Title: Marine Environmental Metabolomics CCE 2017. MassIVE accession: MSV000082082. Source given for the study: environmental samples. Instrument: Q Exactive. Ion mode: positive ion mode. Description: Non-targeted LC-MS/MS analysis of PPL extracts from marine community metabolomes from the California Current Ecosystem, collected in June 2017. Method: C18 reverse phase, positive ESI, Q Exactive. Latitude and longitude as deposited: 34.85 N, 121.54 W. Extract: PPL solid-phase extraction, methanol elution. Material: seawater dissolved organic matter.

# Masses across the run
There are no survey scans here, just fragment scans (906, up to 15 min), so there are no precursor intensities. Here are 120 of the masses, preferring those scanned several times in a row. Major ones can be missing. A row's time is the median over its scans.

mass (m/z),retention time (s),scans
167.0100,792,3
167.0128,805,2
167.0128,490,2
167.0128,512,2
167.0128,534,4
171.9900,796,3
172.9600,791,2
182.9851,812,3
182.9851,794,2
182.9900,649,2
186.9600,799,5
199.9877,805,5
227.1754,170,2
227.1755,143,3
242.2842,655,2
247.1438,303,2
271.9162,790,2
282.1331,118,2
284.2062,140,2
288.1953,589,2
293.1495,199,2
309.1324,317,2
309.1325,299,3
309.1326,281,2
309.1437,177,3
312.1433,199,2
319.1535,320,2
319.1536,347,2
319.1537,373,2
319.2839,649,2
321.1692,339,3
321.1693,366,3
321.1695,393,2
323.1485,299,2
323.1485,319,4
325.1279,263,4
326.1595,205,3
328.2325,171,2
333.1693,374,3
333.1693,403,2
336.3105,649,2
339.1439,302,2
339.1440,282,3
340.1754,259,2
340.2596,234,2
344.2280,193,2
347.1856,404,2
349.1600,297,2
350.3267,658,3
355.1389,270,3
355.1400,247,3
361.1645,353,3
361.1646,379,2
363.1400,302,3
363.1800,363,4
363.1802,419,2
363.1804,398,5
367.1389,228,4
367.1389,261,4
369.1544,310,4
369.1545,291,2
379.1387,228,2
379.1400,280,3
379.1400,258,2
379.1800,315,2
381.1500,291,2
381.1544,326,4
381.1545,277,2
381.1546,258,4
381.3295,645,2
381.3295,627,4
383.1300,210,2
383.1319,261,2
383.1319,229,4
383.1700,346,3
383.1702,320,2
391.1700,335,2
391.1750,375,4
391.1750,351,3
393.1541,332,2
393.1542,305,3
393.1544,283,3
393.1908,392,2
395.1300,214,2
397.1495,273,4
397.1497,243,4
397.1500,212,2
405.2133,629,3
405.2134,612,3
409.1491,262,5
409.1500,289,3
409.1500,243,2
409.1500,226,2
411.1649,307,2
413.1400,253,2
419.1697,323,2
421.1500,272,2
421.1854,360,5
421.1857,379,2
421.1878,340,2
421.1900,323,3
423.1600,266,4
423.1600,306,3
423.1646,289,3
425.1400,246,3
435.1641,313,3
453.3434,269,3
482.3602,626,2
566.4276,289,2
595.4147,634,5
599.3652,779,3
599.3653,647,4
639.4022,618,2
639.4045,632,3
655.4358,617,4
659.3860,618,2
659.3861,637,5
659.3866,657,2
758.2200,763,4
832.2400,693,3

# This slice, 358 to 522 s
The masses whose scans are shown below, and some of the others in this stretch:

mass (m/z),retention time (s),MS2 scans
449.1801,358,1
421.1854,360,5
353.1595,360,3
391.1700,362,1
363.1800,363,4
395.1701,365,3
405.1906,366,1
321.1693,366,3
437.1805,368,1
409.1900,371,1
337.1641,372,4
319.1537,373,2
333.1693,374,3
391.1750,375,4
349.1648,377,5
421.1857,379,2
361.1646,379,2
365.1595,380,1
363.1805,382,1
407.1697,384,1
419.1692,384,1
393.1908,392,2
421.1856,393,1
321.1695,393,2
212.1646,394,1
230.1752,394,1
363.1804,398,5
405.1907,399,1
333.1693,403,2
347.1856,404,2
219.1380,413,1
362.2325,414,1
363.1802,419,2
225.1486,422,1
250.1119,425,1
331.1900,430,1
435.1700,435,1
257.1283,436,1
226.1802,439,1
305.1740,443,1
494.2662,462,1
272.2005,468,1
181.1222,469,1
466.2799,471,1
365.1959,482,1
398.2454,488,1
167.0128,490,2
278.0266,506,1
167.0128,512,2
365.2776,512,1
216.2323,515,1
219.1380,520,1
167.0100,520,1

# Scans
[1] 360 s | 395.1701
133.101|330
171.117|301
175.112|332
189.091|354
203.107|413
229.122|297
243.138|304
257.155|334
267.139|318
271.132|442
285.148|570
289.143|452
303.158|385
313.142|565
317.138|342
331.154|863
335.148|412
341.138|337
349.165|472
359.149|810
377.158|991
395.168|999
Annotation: Mass differences fit 2 H2O to 359.149, CH2O2 to 349.165, C2H4O2 to 335.148, CH2O2 + H2O to 331.154. By mass alone: 171.117 C13H15+, 133.101 C10H13+. No confident formula. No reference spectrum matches.

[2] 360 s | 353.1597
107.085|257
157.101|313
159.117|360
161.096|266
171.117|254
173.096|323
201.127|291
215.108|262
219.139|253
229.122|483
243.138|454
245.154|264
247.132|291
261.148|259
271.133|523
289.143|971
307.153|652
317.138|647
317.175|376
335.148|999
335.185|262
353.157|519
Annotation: Mass differences fit 2 H2O to 317.138, CH2O2 + H2O to 289.143, C6H12O6 to 173.096. By mass alone: 171.117 C13H15+, 159.117 C12H15+, 107.085 C8H11+. No confident formula. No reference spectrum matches.

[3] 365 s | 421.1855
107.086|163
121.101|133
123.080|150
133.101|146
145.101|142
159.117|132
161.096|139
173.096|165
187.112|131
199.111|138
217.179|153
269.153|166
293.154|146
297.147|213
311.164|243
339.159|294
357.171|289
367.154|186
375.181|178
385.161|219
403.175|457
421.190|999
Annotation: Mass differences fit H2O to 403.175, CH2O2 to 375.181, 3 H2O to 367.154. By mass alone: 145.101 C11H13+, 133.101 C10H13+, 123.080 C8H11O+, 121.101 C9H13+, 107.086 C8H11+. No confident formula. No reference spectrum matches.

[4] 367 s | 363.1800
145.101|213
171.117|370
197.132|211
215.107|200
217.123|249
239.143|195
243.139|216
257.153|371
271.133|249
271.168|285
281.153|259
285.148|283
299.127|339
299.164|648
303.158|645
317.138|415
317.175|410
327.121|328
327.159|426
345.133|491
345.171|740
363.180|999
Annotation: Mass differences fit H2O to 345.171, 2 H2O to 327.159, C2H6O to 317.138, CH2O2 + H2O to 299.164. Peaks explained: 345.171 C20H25O5+, 327.159 C20H23O4+, 317.138 C18H21O5+, 299.164 C19H23O3+. Ion C20H27O6+, likely [M+H]+ of C20H26O6; structure open. Estimated probability 0.90.

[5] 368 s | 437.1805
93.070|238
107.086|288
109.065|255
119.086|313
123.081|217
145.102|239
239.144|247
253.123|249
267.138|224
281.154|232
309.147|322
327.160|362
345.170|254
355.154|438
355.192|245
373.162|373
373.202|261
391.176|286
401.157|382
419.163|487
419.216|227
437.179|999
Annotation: Mass differences fit CH2O2 to 391.176. Assigned product ions: 355.154 C21H23O5+, 327.160 C20H23O4+, 119.086 C9H11+. Ion C22H29O9+, likely [M+H]+ of C22H28O9; structure open. Estimated probability 0.88. Class: Prenol lipids.

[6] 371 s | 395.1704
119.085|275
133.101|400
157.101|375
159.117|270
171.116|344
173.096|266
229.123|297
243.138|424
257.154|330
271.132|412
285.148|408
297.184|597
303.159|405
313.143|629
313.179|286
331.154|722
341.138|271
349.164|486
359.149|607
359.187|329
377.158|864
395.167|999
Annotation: Mass differences fit 2 H2O to 359.149, 3 H2O to 341.138, CH2O2 + H2O to 331.154. By mass alone: 171.116 C13H15+, 159.117 C12H15+, 133.101 C10H13+, 119.085 C9H11+. No confident formula. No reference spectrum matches.

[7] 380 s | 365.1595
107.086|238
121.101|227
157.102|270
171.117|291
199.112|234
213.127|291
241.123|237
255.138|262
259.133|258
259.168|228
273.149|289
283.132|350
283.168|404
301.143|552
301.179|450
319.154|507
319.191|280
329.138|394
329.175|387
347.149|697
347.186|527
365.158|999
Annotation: Mass differences fit H2O to 347.149, 2 H2O to 329.138, CH2O2 to 319.154, CH2O2 + H2O to 301.143. Fragments: 347.149 C19H23O6+, 329.138 C19H21O5+, 319.154 C18H23O5+. Ion C19H25O7+, likely [M+H]+ of C19H24O7; structure open. Estimated probability 0.86.

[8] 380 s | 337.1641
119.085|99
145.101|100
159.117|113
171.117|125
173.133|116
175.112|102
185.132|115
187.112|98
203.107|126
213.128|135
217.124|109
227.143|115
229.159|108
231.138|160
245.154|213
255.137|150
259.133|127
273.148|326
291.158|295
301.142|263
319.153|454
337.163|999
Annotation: Mass differences fit H2O to 319.153, 2 H2O to 301.142, CH2O2 to 291.158, CH2O2 + H2O to 273.148. By mass alone: 173.133 C13H17+, 171.117 C13H15+, 159.117 C12H15+, 145.101 C11H13+, 119.085 C9H11+. No confident formula. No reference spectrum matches.

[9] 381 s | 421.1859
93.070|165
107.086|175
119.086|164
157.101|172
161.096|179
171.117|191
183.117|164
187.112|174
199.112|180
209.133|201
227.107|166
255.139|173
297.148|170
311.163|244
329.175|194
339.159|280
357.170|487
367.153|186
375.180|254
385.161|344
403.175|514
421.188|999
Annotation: Mass differences fit H2O to 403.175, CH2O2 to 375.180, 3 H2O to 367.153, CH2O2 + H2O to 357.170. Assigned ions: 403.175 C22H27O7+, 375.180 C21H27O6+, 357.170 C21H25O5+, 339.159 C21H23O4+, 311.163 C20H23O3+, 209.133 C16H17+. Ion C22H29O8+, likely [M+H]+ of C22H28O8; structure open. Estimated probability 0.84.
Structure candidates for C22H28O8 [M+H]+, most likely first:
CC1CC12C(=O)C1=C(C(=O)C2O)C2(C)CCCC(C)(CC(=O)O)C2C(O)C1OC=O: 0.10
not listed: 0.90

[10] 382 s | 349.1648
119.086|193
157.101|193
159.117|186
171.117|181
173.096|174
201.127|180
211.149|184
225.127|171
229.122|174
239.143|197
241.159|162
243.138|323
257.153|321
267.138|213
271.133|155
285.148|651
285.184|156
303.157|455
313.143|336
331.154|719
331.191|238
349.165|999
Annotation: Mass differences fit H2O to 331.154, 2 H2O to 313.143, CH2O2 + H2O to 285.148. Assigned product ions: 331.154 C19H23O5+, 313.143 C19H21O4+, 285.148 C18H21O3+, 243.138 C16H19O2+. Ion C19H25O6+, likely [M+H]+ of C19H24O6; structure open. Estimated probability 0.87.

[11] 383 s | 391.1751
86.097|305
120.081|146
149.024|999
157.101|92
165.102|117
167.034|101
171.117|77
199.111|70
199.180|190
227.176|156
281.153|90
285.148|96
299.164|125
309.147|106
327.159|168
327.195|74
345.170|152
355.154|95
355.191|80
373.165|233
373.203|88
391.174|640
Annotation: Mass differences fit H2O to 373.165, CH2O2 to 345.170, CH2O2 + H2O to 327.159. By mass alone: 171.117 C13H15+, 165.102 C9H13N2O+, 120.081 C8H10N+, 86.097 C5H12N+. Possible markers: 86.097 (leucine or isoleucine immonium). No confident formula. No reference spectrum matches.

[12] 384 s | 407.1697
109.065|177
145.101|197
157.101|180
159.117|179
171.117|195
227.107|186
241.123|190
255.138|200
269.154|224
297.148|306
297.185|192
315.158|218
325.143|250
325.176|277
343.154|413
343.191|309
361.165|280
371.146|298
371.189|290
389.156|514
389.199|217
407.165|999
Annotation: Mass differences fit CH2O2 to 361.165, CH2O2 + H2O to 343.154, C6H12O6 to 227.107. By mass alone: 171.117 C13H15+, 159.117 C12H15+, 145.101 C11H13+, 109.065 C7H9O+. No confident formula. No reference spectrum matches.

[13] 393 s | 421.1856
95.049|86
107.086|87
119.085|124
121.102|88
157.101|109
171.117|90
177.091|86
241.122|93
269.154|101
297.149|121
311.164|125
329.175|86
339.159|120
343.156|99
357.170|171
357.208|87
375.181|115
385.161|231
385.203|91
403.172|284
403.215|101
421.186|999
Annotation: Mass differences fit CH2O2 to 375.181, CH2O2 + H2O to 357.170, C6H12O6 to 241.122. Ion C22H29O8+, likely [M+H]+ of C22H28O8; structure open. Estimated probability 0.85.
Structure candidates for C22H28O8 [M+H]+, most likely first:
CC1CC12C(=O)C1=C(C(=O)C2O)C2(C)CCCC(C)(CC(=O)O)C2C(O)C1OC=O: 0.10
not listed: 0.90

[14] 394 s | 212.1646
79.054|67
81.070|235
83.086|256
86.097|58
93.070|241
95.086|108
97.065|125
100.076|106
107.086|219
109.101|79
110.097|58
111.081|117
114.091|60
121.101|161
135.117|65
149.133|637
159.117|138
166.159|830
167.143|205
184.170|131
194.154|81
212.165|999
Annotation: Fragments: 166.159 C11H20N+, 149.133 C11H17+, 107.086 C8H11+, 93.070 C7H9+, 83.086 C6H11+, 81.070 C6H9+. Ion formula C12H22NO2+; adduct and structure open. Estimated probability 1.00.

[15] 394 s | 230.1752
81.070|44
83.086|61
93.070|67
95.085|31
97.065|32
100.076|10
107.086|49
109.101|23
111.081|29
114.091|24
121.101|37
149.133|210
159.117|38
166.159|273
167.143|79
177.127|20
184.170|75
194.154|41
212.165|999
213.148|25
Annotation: Peaks explained: 212.165 C12H22NO2+, 166.159 C11H20N+. Ion C12H24NO3+, likely [M+H]+ of C12H23NO3; structure open. Estimated probability 0.98.
Structure candidates for C12H23NO3 [M+H]+, most likely first:
12-amino-12-oxododecanoic acid, NC(=O)CCCCCCCCCCC(=O)O (in silico): 0.21
not listed: 0.79

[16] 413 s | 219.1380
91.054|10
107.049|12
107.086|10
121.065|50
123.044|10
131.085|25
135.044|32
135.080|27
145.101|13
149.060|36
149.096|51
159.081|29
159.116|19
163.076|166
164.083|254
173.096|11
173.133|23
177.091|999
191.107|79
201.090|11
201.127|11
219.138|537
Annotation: Assigned ions: 191.107 C12H15O2+, 177.091 C11H13O2+, 163.076 C10H11O2+. Ion formula C14H19O2+; adduct and structure open. Estimated probability 0.99.
Structure candidates for C14H18O2 [M+H]+, most likely first:
2,2,7,7-tetramethyl-3,6-dihydrofuro[3,2-g][1]benzofuran, CC1(C)Cc2ccc3c(c2O1)OC(C)(C)C3: 0.06
3,8-dimethyl-2,3,4,7,8,9-hexahydropyrano[2,3-g]chromene, CC1COc2cc3c(cc2C1)OCC(C)C3: 0.05
2,2-dimethyl-7-(2-methylprop-2-enoxy)-3H-1-benzofuran, C=C(C)COc1cccc2c1OC(C)(C)C2: 0.04
not listed: 0.85

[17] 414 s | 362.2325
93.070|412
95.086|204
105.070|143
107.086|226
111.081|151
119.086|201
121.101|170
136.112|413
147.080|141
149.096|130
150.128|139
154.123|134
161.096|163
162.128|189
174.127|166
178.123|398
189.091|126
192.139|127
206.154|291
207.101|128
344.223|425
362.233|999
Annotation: Peaks explained: 344.223 C21H30NO3+, 206.154 C13H20NO+, 178.123 C11H16NO+, 136.112 C9H14N+, 107.086 C8H11+, 93.070 C7H9+. Ion C21H32NO4+, likely [M+H]+ of C21H31NO4; structure open. Estimated probability 0.83.

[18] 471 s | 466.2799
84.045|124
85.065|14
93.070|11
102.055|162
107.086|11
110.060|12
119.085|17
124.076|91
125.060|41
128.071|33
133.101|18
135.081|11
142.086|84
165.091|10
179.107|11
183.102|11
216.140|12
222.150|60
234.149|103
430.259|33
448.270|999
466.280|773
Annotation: Peaks explained: 448.270 C25H38NO6+, 234.149 C14H20NO2+, 102.055 C4H8NO2+, 84.045 C4H6NO+. Ion formula C25H40NO7+; adduct and structure open. Estimated probability 1.00.

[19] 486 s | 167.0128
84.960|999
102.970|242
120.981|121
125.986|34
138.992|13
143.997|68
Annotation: Likely inorganic or metal-containing ion. Estimated probability 0.80.

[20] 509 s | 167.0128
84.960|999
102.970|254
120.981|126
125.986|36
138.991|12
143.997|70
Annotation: Likely inorganic or metal-containing ion. Estimated probability 0.80.

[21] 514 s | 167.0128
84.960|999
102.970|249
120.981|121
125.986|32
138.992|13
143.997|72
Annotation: Likely inorganic or metal-containing ion. Estimated probability 0.80.

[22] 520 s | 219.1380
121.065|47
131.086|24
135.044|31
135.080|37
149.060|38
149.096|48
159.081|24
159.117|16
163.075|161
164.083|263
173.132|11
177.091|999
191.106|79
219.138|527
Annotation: Ion formula C14H19O2+; adduct and structure open. Estimated probability 0.99.
Structure candidates for C14H18O2 [M+H]+, most likely first:
2,2,7,7-tetramethyl-3,6-dihydrofuro[3,2-g][1]benzofuran, CC1(C)Cc2ccc3c(c2O1)OC(C)(C)C3: 0.10
3,8-dimethyl-2,3,4,7,8,9-hexahydropyrano[2,3-g]chromene, CC1COc2cc3c(cc2C1)OCC(C)C3: 0.05
2,2-dimethyl-7-(2-methylprop-2-enoxy)-3H-1-benzofuran, C=C(C)COc1cccc2c1OC(C)(C)C2: 0.04
not listed: 0.81

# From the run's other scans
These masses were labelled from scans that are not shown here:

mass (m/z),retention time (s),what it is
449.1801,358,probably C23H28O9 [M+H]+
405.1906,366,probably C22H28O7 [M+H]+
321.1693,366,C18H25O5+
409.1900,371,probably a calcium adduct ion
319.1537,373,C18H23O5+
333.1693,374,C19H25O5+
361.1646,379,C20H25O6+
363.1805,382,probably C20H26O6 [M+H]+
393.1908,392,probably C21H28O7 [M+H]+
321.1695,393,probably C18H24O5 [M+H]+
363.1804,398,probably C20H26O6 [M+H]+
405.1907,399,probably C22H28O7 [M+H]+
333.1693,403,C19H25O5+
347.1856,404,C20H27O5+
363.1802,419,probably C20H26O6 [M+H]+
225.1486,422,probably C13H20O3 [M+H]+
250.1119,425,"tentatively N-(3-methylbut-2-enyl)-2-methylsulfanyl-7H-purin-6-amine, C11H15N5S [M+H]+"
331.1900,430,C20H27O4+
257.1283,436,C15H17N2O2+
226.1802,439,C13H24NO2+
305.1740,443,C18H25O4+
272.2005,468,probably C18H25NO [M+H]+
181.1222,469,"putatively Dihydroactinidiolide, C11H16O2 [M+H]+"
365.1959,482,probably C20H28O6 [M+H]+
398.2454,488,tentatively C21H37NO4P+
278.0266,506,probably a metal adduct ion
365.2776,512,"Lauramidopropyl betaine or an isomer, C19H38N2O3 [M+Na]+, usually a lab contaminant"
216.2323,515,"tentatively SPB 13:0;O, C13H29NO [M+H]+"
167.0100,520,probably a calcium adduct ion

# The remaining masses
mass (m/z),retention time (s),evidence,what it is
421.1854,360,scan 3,not assigned
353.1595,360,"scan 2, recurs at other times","not assigned (perhaps background, or a peak's tail)"
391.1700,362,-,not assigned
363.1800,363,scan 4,probably C20H26O6 [M+H]+
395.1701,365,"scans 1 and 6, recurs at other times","not assigned (perhaps background, or a peak's tail)"
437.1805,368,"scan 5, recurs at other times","probably C22H28O9 [M+H]+ (perhaps background, or a peak's tail)"
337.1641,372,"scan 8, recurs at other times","not assigned (perhaps background, or a peak's tail)"
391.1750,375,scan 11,not assigned
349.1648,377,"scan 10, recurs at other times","probably C19H24O6 [M+H]+ (perhaps background, or a peak's tail)"
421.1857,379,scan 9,probably C22H28O8 [M+H]+
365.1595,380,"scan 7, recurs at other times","probably C19H24O7 [M+H]+ (perhaps background, or a peak's tail)"
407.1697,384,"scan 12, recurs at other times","not assigned (perhaps background, or a peak's tail)"
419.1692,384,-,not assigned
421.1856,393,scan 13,probably C22H28O8 [M+H]+
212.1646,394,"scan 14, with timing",probably [M+H-H2O]+ of the molecule that gives 230.1752 (C12H23NO3)
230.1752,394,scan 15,probably C12H23NO3 [M+H]+
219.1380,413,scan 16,C14H19O2+
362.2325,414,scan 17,probably C21H31NO4 [M+H]+
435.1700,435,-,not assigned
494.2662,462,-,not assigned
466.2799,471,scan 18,C25H40NO7+
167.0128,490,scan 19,probably an inorganic or metal-containing ion
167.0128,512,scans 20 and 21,probably an inorganic or metal-containing ion
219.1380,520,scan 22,C14H19O2+

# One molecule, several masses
- At 394 s, 2 masses probably come from one molecule, C12H23NO3: 230.1752 [M+H]+ and 212.1646 [M+H-H2O]+.